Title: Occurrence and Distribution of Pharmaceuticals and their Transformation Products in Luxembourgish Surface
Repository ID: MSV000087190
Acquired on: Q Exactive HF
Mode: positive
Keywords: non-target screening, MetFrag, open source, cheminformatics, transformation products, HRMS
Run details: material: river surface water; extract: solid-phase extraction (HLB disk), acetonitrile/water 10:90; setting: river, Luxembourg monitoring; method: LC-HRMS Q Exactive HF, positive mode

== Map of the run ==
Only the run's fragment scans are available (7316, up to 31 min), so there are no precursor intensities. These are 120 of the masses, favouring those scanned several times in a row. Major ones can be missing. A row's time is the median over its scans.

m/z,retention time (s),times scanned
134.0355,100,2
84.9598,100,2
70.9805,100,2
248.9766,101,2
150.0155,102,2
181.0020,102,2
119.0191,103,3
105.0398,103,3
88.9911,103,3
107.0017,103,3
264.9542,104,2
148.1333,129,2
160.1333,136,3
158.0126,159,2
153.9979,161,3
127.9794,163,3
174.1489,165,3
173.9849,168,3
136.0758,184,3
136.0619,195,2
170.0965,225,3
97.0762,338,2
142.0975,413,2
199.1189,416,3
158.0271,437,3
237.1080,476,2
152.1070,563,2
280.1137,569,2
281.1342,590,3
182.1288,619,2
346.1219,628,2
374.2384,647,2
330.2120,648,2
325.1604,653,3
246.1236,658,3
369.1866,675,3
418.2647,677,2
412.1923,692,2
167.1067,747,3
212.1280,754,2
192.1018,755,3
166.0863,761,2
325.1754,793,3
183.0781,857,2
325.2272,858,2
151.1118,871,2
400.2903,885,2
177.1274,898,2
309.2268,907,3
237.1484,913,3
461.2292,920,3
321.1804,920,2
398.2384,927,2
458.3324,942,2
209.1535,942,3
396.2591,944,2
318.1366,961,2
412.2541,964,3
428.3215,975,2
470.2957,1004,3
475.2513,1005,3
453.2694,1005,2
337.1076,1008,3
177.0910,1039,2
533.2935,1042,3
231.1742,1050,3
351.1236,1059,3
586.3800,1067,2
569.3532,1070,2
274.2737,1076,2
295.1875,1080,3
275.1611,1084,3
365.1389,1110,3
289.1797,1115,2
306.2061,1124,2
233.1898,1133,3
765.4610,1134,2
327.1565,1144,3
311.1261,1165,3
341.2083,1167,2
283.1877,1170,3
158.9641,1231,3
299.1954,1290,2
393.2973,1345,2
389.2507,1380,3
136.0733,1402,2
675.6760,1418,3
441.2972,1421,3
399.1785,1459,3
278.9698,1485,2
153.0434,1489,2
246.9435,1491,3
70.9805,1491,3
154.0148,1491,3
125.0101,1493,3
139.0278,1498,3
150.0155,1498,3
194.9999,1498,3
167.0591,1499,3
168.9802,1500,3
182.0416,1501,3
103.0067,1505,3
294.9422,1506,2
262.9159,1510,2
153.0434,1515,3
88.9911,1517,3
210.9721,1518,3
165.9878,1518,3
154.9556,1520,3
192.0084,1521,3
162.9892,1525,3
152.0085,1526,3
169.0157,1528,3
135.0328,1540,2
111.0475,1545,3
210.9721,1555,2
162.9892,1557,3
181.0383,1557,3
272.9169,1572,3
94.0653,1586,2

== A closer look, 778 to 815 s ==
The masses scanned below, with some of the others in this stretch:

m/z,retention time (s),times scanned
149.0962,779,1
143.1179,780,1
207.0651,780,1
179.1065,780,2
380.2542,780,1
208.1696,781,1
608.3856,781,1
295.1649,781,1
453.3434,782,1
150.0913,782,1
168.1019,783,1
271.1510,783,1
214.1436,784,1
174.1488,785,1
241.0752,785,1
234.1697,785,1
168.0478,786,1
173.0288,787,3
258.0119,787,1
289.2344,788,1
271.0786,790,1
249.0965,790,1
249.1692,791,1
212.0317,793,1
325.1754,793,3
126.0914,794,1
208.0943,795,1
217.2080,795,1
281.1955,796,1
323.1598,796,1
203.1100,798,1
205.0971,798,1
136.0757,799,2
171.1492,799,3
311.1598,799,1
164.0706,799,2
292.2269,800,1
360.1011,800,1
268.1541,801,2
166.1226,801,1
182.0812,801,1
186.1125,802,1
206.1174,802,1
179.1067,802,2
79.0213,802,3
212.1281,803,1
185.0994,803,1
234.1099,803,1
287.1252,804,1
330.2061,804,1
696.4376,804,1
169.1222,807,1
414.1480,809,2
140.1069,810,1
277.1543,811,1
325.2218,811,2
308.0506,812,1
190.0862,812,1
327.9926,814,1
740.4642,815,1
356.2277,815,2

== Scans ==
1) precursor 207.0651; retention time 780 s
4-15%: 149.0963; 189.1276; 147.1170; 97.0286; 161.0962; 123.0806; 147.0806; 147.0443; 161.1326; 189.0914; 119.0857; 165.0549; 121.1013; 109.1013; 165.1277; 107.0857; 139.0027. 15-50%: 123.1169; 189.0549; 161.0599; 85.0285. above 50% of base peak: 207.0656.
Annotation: Ion formula C11H11O4+; adduct and structure open.
Fragment ions:
m/z 207.0656 C11H11O4+ precursor
m/z 189.0549 C11H9O3+ (H2O lost)
m/z 165.0549 C9H9O3+ (C2H2O lost)
m/z 161.0599 C10H9O2+ (CH2O2 lost)
m/z 147.0443 C9H7O2+ (C2H4O2 lost)
m/z 123.0806 C8H11O+ (C3O3 lost)
m/z 119.0857 C9H11+ (C2O4 lost)
m/z 107.0857 C8H11+ (C3O4 lost)
m/z 97.0286 C5H5O2+
m/z 85.0285 C4H5O2+

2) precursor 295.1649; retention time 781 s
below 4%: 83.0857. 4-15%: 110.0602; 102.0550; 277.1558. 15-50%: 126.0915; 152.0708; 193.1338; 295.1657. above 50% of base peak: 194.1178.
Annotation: Best ion formula, uncertain: C15H23N2O4+.
Fragment ions:
m/z 295.1657 C15H23N2O4+ precursor
m/z 277.1558 C15H21N2O3+ (H2O lost)
m/z 194.1178 C11H16NO2+
m/z 193.1338 C11H17N2O+
m/z 152.0708 C8H10NO2+
m/z 126.0915 C7H12NO+
m/z 110.0602 C6H8NO+
m/z 102.0550 C4H8NO2+

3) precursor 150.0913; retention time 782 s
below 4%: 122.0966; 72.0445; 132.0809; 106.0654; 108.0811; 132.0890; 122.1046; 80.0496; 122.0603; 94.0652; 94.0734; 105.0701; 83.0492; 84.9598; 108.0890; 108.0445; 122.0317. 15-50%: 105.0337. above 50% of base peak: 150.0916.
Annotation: Ion formula C9H12NO+; adduct and structure open.
Fragment ions:
m/z 150.0916 C9H12NO+ precursor
m/z 132.0809 C9H10N+ (H2O lost)
m/z 122.0966 C8H12N+ (CO lost)
m/z 122.0603 C7H8NO+ (C2H4 lost)
m/z 108.0811 C7H10N+ (C2H2O lost)
m/z 106.0654 C7H8N+ (C2H4O lost)
m/z 105.0701 C8H9+ (CH3NO lost)
m/z 105.0337 C7H5O+ (C2H7N lost)
m/z 94.0652 C6H8N+ (C3H4O lost)
m/z 80.0496 C5H6N+ (C4H6O lost)
m/z 72.0445 C3H6NO+ (C6H6 lost)

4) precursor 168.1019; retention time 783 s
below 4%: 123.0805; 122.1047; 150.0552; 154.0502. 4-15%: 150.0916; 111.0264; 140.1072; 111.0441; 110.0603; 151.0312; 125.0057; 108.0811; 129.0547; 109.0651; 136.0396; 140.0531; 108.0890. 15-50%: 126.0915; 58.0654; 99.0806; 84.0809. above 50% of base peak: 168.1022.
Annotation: Ion formula C9H14NO2+; adduct and structure open.
Fragment ions:
m/z 168.1022 C9H14NO2+ precursor
m/z 150.0916 C9H12NO+ (H2O lost)
m/z 140.1072 C8H14NO+ (CO lost)
m/z 126.0915 C7H12NO+ (C2H2O lost)
m/z 123.0805 C8H11O+ (CH3NO lost)
m/z 111.0441 C6H7O2+ (C3H7N lost)
m/z 110.0603 C6H8NO+ (C3H6O lost)
m/z 109.0651 C7H9O+ (C2H5NO lost)
m/z 108.0811 C7H10N+ (C2H4O2 lost)
m/z 99.0806 C6H11O+ (C3H3NO lost)
m/z 84.0809 C5H10N+ (C4H4O2 lost)
m/z 58.0654 C3H8N+

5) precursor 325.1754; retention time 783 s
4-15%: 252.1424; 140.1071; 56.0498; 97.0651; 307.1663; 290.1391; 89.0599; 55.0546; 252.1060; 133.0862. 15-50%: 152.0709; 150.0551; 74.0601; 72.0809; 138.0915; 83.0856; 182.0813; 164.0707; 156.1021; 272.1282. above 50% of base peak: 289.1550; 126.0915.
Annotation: C16H25N2O5+; most likely C16H24N2O5 as [M+H]+. No structure assigned.
Fragment ions:
m/z 307.1663 C16H23N2O4+ (H2O lost)
m/z 290.1391 C16H20NO4+ (H2O + NH3 lost)
m/z 289.1550 C16H21N2O3+ (2 H2O lost)
m/z 272.1282 C16H18NO3+ (2 H2O + NH3 lost)
m/z 182.0813 C9H12NO3+
m/z 164.0707 C9H10NO2+
m/z 156.1021 C8H14NO2+
m/z 152.0709 C8H10NO2+
m/z 150.0551 C8H8NO2+
m/z 140.1071 C8H14NO+
m/z 138.0915 C8H12NO+
m/z 133.0862 C6H13O3+
m/z 126.0915 C7H12NO+
m/z 97.0651 C6H9O+
m/z 89.0599 C4H9O2+
m/z 83.0856 C6H11+
m/z 74.0601 C3H8NO+
m/z 72.0809 C4H10N+
m/z 56.0498 C3H6N+
m/z 55.0546 C4H7+

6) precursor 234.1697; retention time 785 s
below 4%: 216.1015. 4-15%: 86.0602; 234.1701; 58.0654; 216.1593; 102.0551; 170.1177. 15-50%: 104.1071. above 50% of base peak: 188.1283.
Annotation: Ion formula C11H24NO4+; adduct and structure open. Likely class: Organooxygen compounds.
Fragment ions:
m/z 234.1701 C11H24NO4+ precursor
m/z 216.1593 C11H22NO3+ (H2O lost)
m/z 188.1283 C9H18NO3+ (C2H6O lost)
m/z 170.1177 C9H16NO2+
m/z 104.1071 C5H14NO+
m/z 102.0551 C4H8NO2+
m/z 86.0602 C4H8NO+
m/z 58.0654 C3H8N+

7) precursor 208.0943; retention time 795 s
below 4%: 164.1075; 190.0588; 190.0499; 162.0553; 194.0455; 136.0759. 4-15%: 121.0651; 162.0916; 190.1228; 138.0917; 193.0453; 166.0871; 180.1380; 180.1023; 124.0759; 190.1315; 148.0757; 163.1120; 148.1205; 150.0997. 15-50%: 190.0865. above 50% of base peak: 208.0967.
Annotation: Ion formula C11H14NO3+; adduct and structure open.
Fragment ions:
m/z 208.0967 C11H14NO3+ precursor
m/z 190.0865 C11H12NO2+ (H2O lost)
m/z 180.1023 C10H14NO2+ (CO lost)
m/z 166.0871 C9H12NO2+ (C2H2O lost)
m/z 164.1075 C10H14NO+ (CO2 lost)
m/z 162.0916 C10H12NO+ (CH2O2 lost)
m/z 162.0553 C9H8NO2+ (C2H6O lost)
m/z 148.0757 C9H10NO+ (C2H4O2 lost)
m/z 138.0917 C8H12NO+ (C3H2O2 lost)
m/z 136.0759 C8H10NO+ (C3H4O2 lost)
m/z 124.0759 C7H10NO+ (C4H4O2 lost)
m/z 121.0651 C8H9O+ (C3H5NO2 lost)

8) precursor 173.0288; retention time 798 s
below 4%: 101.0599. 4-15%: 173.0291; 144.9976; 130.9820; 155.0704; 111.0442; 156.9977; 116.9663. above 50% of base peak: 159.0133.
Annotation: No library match. No formula scored well. By mass alone: 111.0442 C6H7O2+.

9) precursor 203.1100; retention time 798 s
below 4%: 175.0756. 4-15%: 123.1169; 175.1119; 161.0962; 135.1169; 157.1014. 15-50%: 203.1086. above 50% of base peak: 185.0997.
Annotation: Best ion formula, uncertain: C10H19O2S+. This ion alone may not settle the call.
Fragment ions:
m/z 203.1086 C10H19O2S+ precursor
m/z 185.0997 C10H17OS+ (H2O lost)
m/z 135.1169 C10H15+
m/z 123.1169 C9H15+ (CH4O2S lost)

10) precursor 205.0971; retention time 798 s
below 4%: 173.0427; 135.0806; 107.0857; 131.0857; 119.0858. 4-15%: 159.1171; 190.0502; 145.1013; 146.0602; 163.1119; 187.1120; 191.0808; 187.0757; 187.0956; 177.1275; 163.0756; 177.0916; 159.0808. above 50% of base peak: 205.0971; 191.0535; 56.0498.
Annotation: Ion formula C11H13N2O2+; adduct and structure open.

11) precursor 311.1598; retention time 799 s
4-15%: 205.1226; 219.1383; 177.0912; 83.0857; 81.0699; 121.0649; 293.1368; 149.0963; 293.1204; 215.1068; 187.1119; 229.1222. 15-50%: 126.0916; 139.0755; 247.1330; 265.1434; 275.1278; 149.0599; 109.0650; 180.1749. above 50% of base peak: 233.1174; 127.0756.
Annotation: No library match. Ranked ion formulas (unconfirmed): C15H23N2O5+, score 0.90. The first would be C15H22N2O5 as [M+H]+. Assuming C15H23N2O5+: fragments: 233.1174 C14H17O3+, 219.1383 C14H19O2+, 215.1068 C14H15O2+, 205.1226 C13H17O2+, 187.1119 C13H15O+, 180.1749 C12H22N+, 177.0912 C11H13O2+, 149.0963 C10H13O+, 149.0599 C9H9O2+, 139.0755 C8H11O2+, 127.0756 C7H11O2+, 126.0916 C7H12NO+, 121.0649 C8H9O+, 109.0650 C7H9O+, 83.0857 C6H11+, 81.0699 C6H9+.

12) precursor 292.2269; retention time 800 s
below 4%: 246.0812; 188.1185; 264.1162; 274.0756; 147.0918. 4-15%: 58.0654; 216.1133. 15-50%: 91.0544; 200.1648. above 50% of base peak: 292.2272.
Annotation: C18H30NO2+; most likely C18H30NO2 as [M]+. No structure assigned. Likely class: Benzene and substituted derivatives.
Structure candidates for C18H30NO2 [M]+, most likely first:
C[N+](C)(CCCCCCCCC(=O)O)Cc1ccccc1 (in silico): 13%
none of these: 87%
Fragment ions:
m/z 292.2272 C18H30NO2+ precursor
m/z 200.1648 C11H22NO2+ (C7H8 lost)
m/z 91.0544 C7H7+
m/z 58.0654 C3H8N+

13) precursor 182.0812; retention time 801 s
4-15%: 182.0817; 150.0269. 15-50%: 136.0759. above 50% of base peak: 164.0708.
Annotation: C9H12NO3+; most likely C9H11NO3 as [M+H]+. No structure assigned.
Structure candidates for C9H11NO3 [M+H]+, most likely first:
Tyrosine, NC(Cc1ccc(O)cc1)C(=O)O: 13%
none of these: 87%
Fragment ions:
m/z 182.0817 C9H12NO3+ precursor
m/z 164.0708 C9H10NO2+ (H2O lost)
m/z 136.0759 C8H10NO+ (CH2O2 lost)

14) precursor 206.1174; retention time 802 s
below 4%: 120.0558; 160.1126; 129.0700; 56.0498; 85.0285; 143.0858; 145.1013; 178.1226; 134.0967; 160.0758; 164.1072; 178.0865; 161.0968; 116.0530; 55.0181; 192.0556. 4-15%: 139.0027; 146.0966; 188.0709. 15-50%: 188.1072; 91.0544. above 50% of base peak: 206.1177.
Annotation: Ion formula C12H16NO2+; adduct and structure open.
Fragment ions:
m/z 206.1177 C12H16NO2+ precursor
m/z 188.1072 C12H14NO+ (H2O lost)
m/z 178.1226 C11H16NO+ (CO lost)
m/z 178.0865 C10H12NO2+ (C2H4 lost)
m/z 164.1072 C10H14NO+ (C2H2O lost)
m/z 160.1126 C11H14N+ (CH2O2 lost)
m/z 160.0758 C10H10NO+ (C2H6O lost)
m/z 146.0966 C10H12N+ (C2H4O2 lost)
m/z 145.1013 C11H13+ (CH3NO2 lost)
m/z 143.0858 C11H11+ (CH5NO2 lost)
m/z 134.0967 C9H12N+ (C3H4O2 lost)
m/z 129.0700 C10H9+ (C2H7NO2 lost)
m/z 91.0544 C7H7+
m/z 85.0285 C4H5O2+
m/z 56.0498 C3H6N+

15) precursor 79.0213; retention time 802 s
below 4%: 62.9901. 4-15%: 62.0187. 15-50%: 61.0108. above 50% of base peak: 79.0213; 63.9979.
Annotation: Dimethyl sulfoxide, C[S+](C)[O-]; C2H6OS, [M+H]+. No standard was run.
Structure candidates for C2H6OS [M+H]+, most likely first:
Dimethyl sulfoxide, C[S+](C)[O-]: 90%
none of these: 10%
Fragment ions:
m/z 79.0213 C2H7OS+ precursor
m/z 61.0108 C2H5S+ (H2O lost)

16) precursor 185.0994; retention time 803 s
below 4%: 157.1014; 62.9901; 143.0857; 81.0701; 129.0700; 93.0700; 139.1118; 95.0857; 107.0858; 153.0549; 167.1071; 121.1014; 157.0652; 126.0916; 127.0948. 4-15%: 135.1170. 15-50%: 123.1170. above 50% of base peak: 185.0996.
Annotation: C10H17OS+; most likely C10H16OS as [M+H]+. No structure assigned.
Structure candidates for C10H16OS [M+H]+, most likely first:
CC1(C)C2CCC13CSOC3C2 (in silico): 5%
6,6-dimethyl-2-(sulfinylmethyl)bicyclo[3.1.1]heptane, CC1(C)C2CCC(C=S=O)C1C2: 4%
1,3,3-trimethyl-2-sulfinylbicyclo[2.2.1]heptane, CC12CCC(C1)C(C)(C)C2=S=O: 3%
none of these: 88%
Fragment ions:
m/z 185.0996 C10H17OS+ precursor
m/z 139.1118 C9H15O+ (CH2S lost)
m/z 135.1170 C10H15+ (H2OS lost)
m/z 123.1170 C9H15+ (CH2OS lost)
m/z 121.1014 C9H13+ (CH4OS lost)
m/z 107.0858 C8H11+ (C2H6OS lost)
m/z 95.0857 C7H11+ (C3H6OS lost)
m/z 93.0700 C7H9+ (C3H8OS lost)
m/z 81.0701 C6H9+
m/z 62.9901 CH3OS+

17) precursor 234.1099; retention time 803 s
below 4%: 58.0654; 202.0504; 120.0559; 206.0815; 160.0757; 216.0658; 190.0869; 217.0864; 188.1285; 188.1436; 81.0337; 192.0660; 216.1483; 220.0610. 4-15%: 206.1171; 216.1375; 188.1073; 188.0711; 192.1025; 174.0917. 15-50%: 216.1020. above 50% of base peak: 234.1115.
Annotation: Ion formula C11H17NNaO3+; adduct and structure open. This ion alone may not settle the call.

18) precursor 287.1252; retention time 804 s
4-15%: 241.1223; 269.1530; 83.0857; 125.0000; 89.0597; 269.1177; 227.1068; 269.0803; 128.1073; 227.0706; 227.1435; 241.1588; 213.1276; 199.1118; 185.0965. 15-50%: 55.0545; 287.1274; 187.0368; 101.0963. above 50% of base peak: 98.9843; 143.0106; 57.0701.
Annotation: C10H24O7P+; most likely C10H23O7P as [M+H]+. No structure assigned. Likely class: Organic phosphoric acids and derivatives.
Structure candidates for C10H23O7P [M+H]+, most likely first:
CCCCOCCOP(=O)(OCCO)OCCO (in silico): 7%
CCCCOCCOP(=O)(O)OCCOCCO (in silico): 4%
none of these: 89%
Fragment ions:
m/z 287.1274 C10H24O7P+ precursor
m/z 187.0368 C4H12O6P+
m/z 143.0106 C2H8O5P+
m/z 125.0000 C2H6O4P+
m/z 101.0963 C6H13O+
m/z 98.9843 H4O4P+
m/z 89.0597 C4H9O2+
m/z 83.0857 C6H11+
m/z 57.0701 C4H9+
m/z 55.0545 C4H7+

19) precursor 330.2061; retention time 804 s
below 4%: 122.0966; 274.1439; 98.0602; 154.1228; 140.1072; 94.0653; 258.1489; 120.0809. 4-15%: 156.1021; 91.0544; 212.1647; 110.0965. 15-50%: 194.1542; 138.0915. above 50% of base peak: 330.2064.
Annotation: C20H28NO3+; most likely C20H28NO3 as [M]+. No structure assigned.
Structure candidates for C20H28NO3 [M]+, most likely first:
CCCC[N+]1(C)C2CC(OC(=O)Cc3ccccc3)CC1C1OC12: 10%
CC(C)C[N+]1(C)C2CC(OC(=O)Cc3ccccc3)CC1C1OC12 (in silico): 6%
none of these: 84%
Fragment ions:
m/z 330.2064 C20H28NO3+ precursor
m/z 274.1439 C16H20NO3+ (C4H8 lost)
m/z 258.1489 C16H20NO2+ (C4H8O lost)
m/z 212.1647 C12H22NO2+
m/z 194.1542 C12H20NO+
m/z 156.1021 C8H14NO2+
m/z 154.1228 C9H16NO+
m/z 140.1072 C8H14NO+
m/z 138.0915 C8H12NO+
m/z 122.0966 C8H12N+
m/z 110.0965 C7H12N+
m/z 98.0602 C5H8NO+
m/z 94.0653 C6H8N+
m/z 91.0544 C7H7+

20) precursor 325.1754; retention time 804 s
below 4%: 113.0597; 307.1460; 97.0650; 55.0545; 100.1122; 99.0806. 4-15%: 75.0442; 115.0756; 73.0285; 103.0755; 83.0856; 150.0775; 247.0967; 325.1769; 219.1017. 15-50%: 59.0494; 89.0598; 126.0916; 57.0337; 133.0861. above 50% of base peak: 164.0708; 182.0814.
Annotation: Best ion formula, uncertain: C16H25N2O5+.
Structure candidates for C16H24N2O5 [M+H]+, most likely first:
O=C(NCCCCCCO)On1c(O)c2c(c1O)C1CCC2C1: 14%
none of these: 86%
Fragment ions:
m/z 325.1769 C16H25N2O5+ precursor
m/z 247.0967 C14H15O4+
m/z 219.1017 C13H15O3+
m/z 182.0814 C9H12NO3+
m/z 164.0708 C9H10NO2+
m/z 133.0861 C6H13O3+
m/z 126.0916 C7H12NO+
m/z 115.0756 C6H11O2+
m/z 103.0755 C5H11O2+
m/z 89.0598 C4H9O2+
m/z 83.0856 C6H11+
m/z 75.0442 C3H7O2+
m/z 73.0285 C3H5O2+
m/z 59.0494 C3H7O+
m/z 57.0337 C3H5O+

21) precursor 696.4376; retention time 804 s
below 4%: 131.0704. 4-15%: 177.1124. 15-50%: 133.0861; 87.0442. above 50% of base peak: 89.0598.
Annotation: [M+NH4]+ of C30H62O16, probably HO-PEG15-OH, OCCOCCOCCOCCOCCOCCOCCOCCOCCOCCOCCOCCOCCOCCOCCO. Likely class: Organooxygen compounds.
Structure candidates for C30H62O16 [M+NH4]+, most likely first:
HO-PEG15-OH, OCCOCCOCCOCCOCCOCCOCCOCCOCCOCCOCCOCCOCCOCCOCCO: 89%
none of these: 11%
Fragment ions:
m/z 177.1124 C8H17O4+ (piece *CCOCCOCCOCCO)
m/z 133.0861 C6H13O3+ (piece *CCOCCOCCO)
m/z 89.0598 C4H9O2+ (piece *CCOCCO)
m/z 87.0442 C4H7O2+

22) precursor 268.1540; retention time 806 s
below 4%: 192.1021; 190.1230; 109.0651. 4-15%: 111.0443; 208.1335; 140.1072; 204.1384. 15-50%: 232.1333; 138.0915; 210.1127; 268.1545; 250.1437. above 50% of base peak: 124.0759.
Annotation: Ion formula C14H22NO4+; adduct and structure open.
Fragment ions:
m/z 268.1545 C14H22NO4+ precursor
m/z 250.1437 C14H20NO3+ (H2O lost)
m/z 232.1333 C14H18NO2+ (2 H2O lost)
m/z 210.1127 C11H16NO3+ (C3H6O lost)
m/z 208.1335 C12H18NO2+ (C2H4O2 lost)
m/z 204.1384 C13H18NO+ (CH2O2 + H2O lost)
m/z 140.1072 C8H14NO+
m/z 138.0915 C8H12NO+
m/z 124.0759 C7H10NO+
m/z 111.0443 C6H7O2+

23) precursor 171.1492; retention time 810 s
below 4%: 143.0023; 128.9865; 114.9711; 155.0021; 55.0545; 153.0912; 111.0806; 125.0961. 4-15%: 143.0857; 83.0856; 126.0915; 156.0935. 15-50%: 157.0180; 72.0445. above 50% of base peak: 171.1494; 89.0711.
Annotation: [M+H]+ of C9H18N2O; a weak lead is 3-Cyclohexyl-1,1-dimethylurea, CN(C)C(=O)NC1CCCCC1 or something close to it.
Structure candidates for C9H18N2O [M+H]+, most likely first:
3-Cyclohexyl-1,1-dimethylurea, CN(C)C(=O)NC1CCCCC1: 28%
none of these: 72%
Fragment ions:
m/z 171.1494 C9H19N2O+ precursor
m/z 126.0915 C7H12NO+ (C2H7N lost)
m/z 89.0711 C3H9N2O+ (C6H10 lost)
m/z 83.0856 C6H11+ (C3H8N2O lost)
m/z 72.0445 C3H6NO+ (C6H13N lost)

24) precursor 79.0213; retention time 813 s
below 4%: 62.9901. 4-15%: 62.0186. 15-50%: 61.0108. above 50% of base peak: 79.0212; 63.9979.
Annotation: Dimethyl sulfoxide, C[S+](C)[O-]; C2H6OS, [M+H]+. No standard was run.
Structure candidates for C2H6OS [M+H]+, most likely first:
Dimethyl sulfoxide, C[S+](C)[O-]: 90%
none of these: 10%
Fragment ions:
m/z 79.0212 C2H7OS+ precursor
m/z 61.0108 C2H5S+ (H2O lost)

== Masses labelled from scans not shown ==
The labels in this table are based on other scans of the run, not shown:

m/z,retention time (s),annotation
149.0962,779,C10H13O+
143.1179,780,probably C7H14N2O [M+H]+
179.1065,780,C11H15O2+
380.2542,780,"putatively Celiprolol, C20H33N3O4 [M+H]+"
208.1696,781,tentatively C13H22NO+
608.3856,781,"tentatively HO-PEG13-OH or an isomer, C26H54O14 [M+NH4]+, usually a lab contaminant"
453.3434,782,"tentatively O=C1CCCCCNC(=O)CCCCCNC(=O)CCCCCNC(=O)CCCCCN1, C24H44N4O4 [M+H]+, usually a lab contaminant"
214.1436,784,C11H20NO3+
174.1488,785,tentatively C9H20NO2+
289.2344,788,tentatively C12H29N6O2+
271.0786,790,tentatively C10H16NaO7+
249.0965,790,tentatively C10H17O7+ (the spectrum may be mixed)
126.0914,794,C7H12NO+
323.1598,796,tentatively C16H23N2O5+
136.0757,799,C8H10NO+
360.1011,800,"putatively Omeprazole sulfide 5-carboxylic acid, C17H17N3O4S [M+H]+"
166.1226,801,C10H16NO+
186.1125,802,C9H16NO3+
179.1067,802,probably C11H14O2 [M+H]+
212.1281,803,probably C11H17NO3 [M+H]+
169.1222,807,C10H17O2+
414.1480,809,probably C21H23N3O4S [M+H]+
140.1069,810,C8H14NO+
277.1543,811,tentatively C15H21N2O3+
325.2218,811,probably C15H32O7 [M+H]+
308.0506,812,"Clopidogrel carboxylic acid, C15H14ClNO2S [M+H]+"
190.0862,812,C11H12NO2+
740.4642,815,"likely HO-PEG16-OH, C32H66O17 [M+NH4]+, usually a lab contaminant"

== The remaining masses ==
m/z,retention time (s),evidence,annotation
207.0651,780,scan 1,C11H11O4+
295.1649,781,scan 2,tentatively C15H23N2O4+
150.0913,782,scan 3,C9H12NO+
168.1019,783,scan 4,C9H14NO2+
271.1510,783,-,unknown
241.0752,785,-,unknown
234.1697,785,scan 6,C11H24NO4+
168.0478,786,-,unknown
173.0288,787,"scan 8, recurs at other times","unknown (perhaps background, or a peak's tail)"
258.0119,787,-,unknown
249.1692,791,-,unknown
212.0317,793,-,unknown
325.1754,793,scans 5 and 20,probably C16H24N2O5 [M+H]+
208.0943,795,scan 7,C11H14NO3+
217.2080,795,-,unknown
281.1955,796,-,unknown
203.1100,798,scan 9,tentatively C10H19O2S+
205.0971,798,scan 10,probably C11H13N2O2+
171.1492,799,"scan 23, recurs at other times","tentatively 3-Cyclohexyl-1,1-dimethylurea or an isomer, C9H18N2O [M+H]+ (perhaps background, or a peak's tail)"
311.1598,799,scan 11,unknown
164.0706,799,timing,probably [M+H-H2O]+ of the molecule that gives 182.0812 (C9H11NO3)
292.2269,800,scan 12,probably C18H30NO2 [M]+
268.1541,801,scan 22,C14H22NO4+
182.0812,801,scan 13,probably C9H11NO3 [M+H]+
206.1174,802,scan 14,C12H16NO2+
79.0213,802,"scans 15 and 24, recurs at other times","Dimethyl sulfoxide, C2H6OS [M+H]+, usually a lab contaminant (perhaps background, or a peak's tail)"
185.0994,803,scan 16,probably C10H16OS [M+H]+
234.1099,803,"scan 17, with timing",probably [M+Na]+ of the molecule that gives 212.1281 (C11H17NO3)
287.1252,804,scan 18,probably C10H23O7P [M+H]+
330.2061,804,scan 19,probably C20H28NO3 [M]+
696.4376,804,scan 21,"likely HO-PEG15-OH, C30H62O16 [M+NH4]+, usually a lab contaminant"
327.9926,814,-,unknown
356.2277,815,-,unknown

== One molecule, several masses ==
- At 801 s, 2 masses probably come from one molecule, C9H11NO3: 182.0812 [M+H]+ and 164.0706 [M+H-H2O]+.
- At 803 s, 2 masses probably come from one molecule, C11H17NO3: 212.1281 [M+H]+ and 234.1099 [M+Na]+.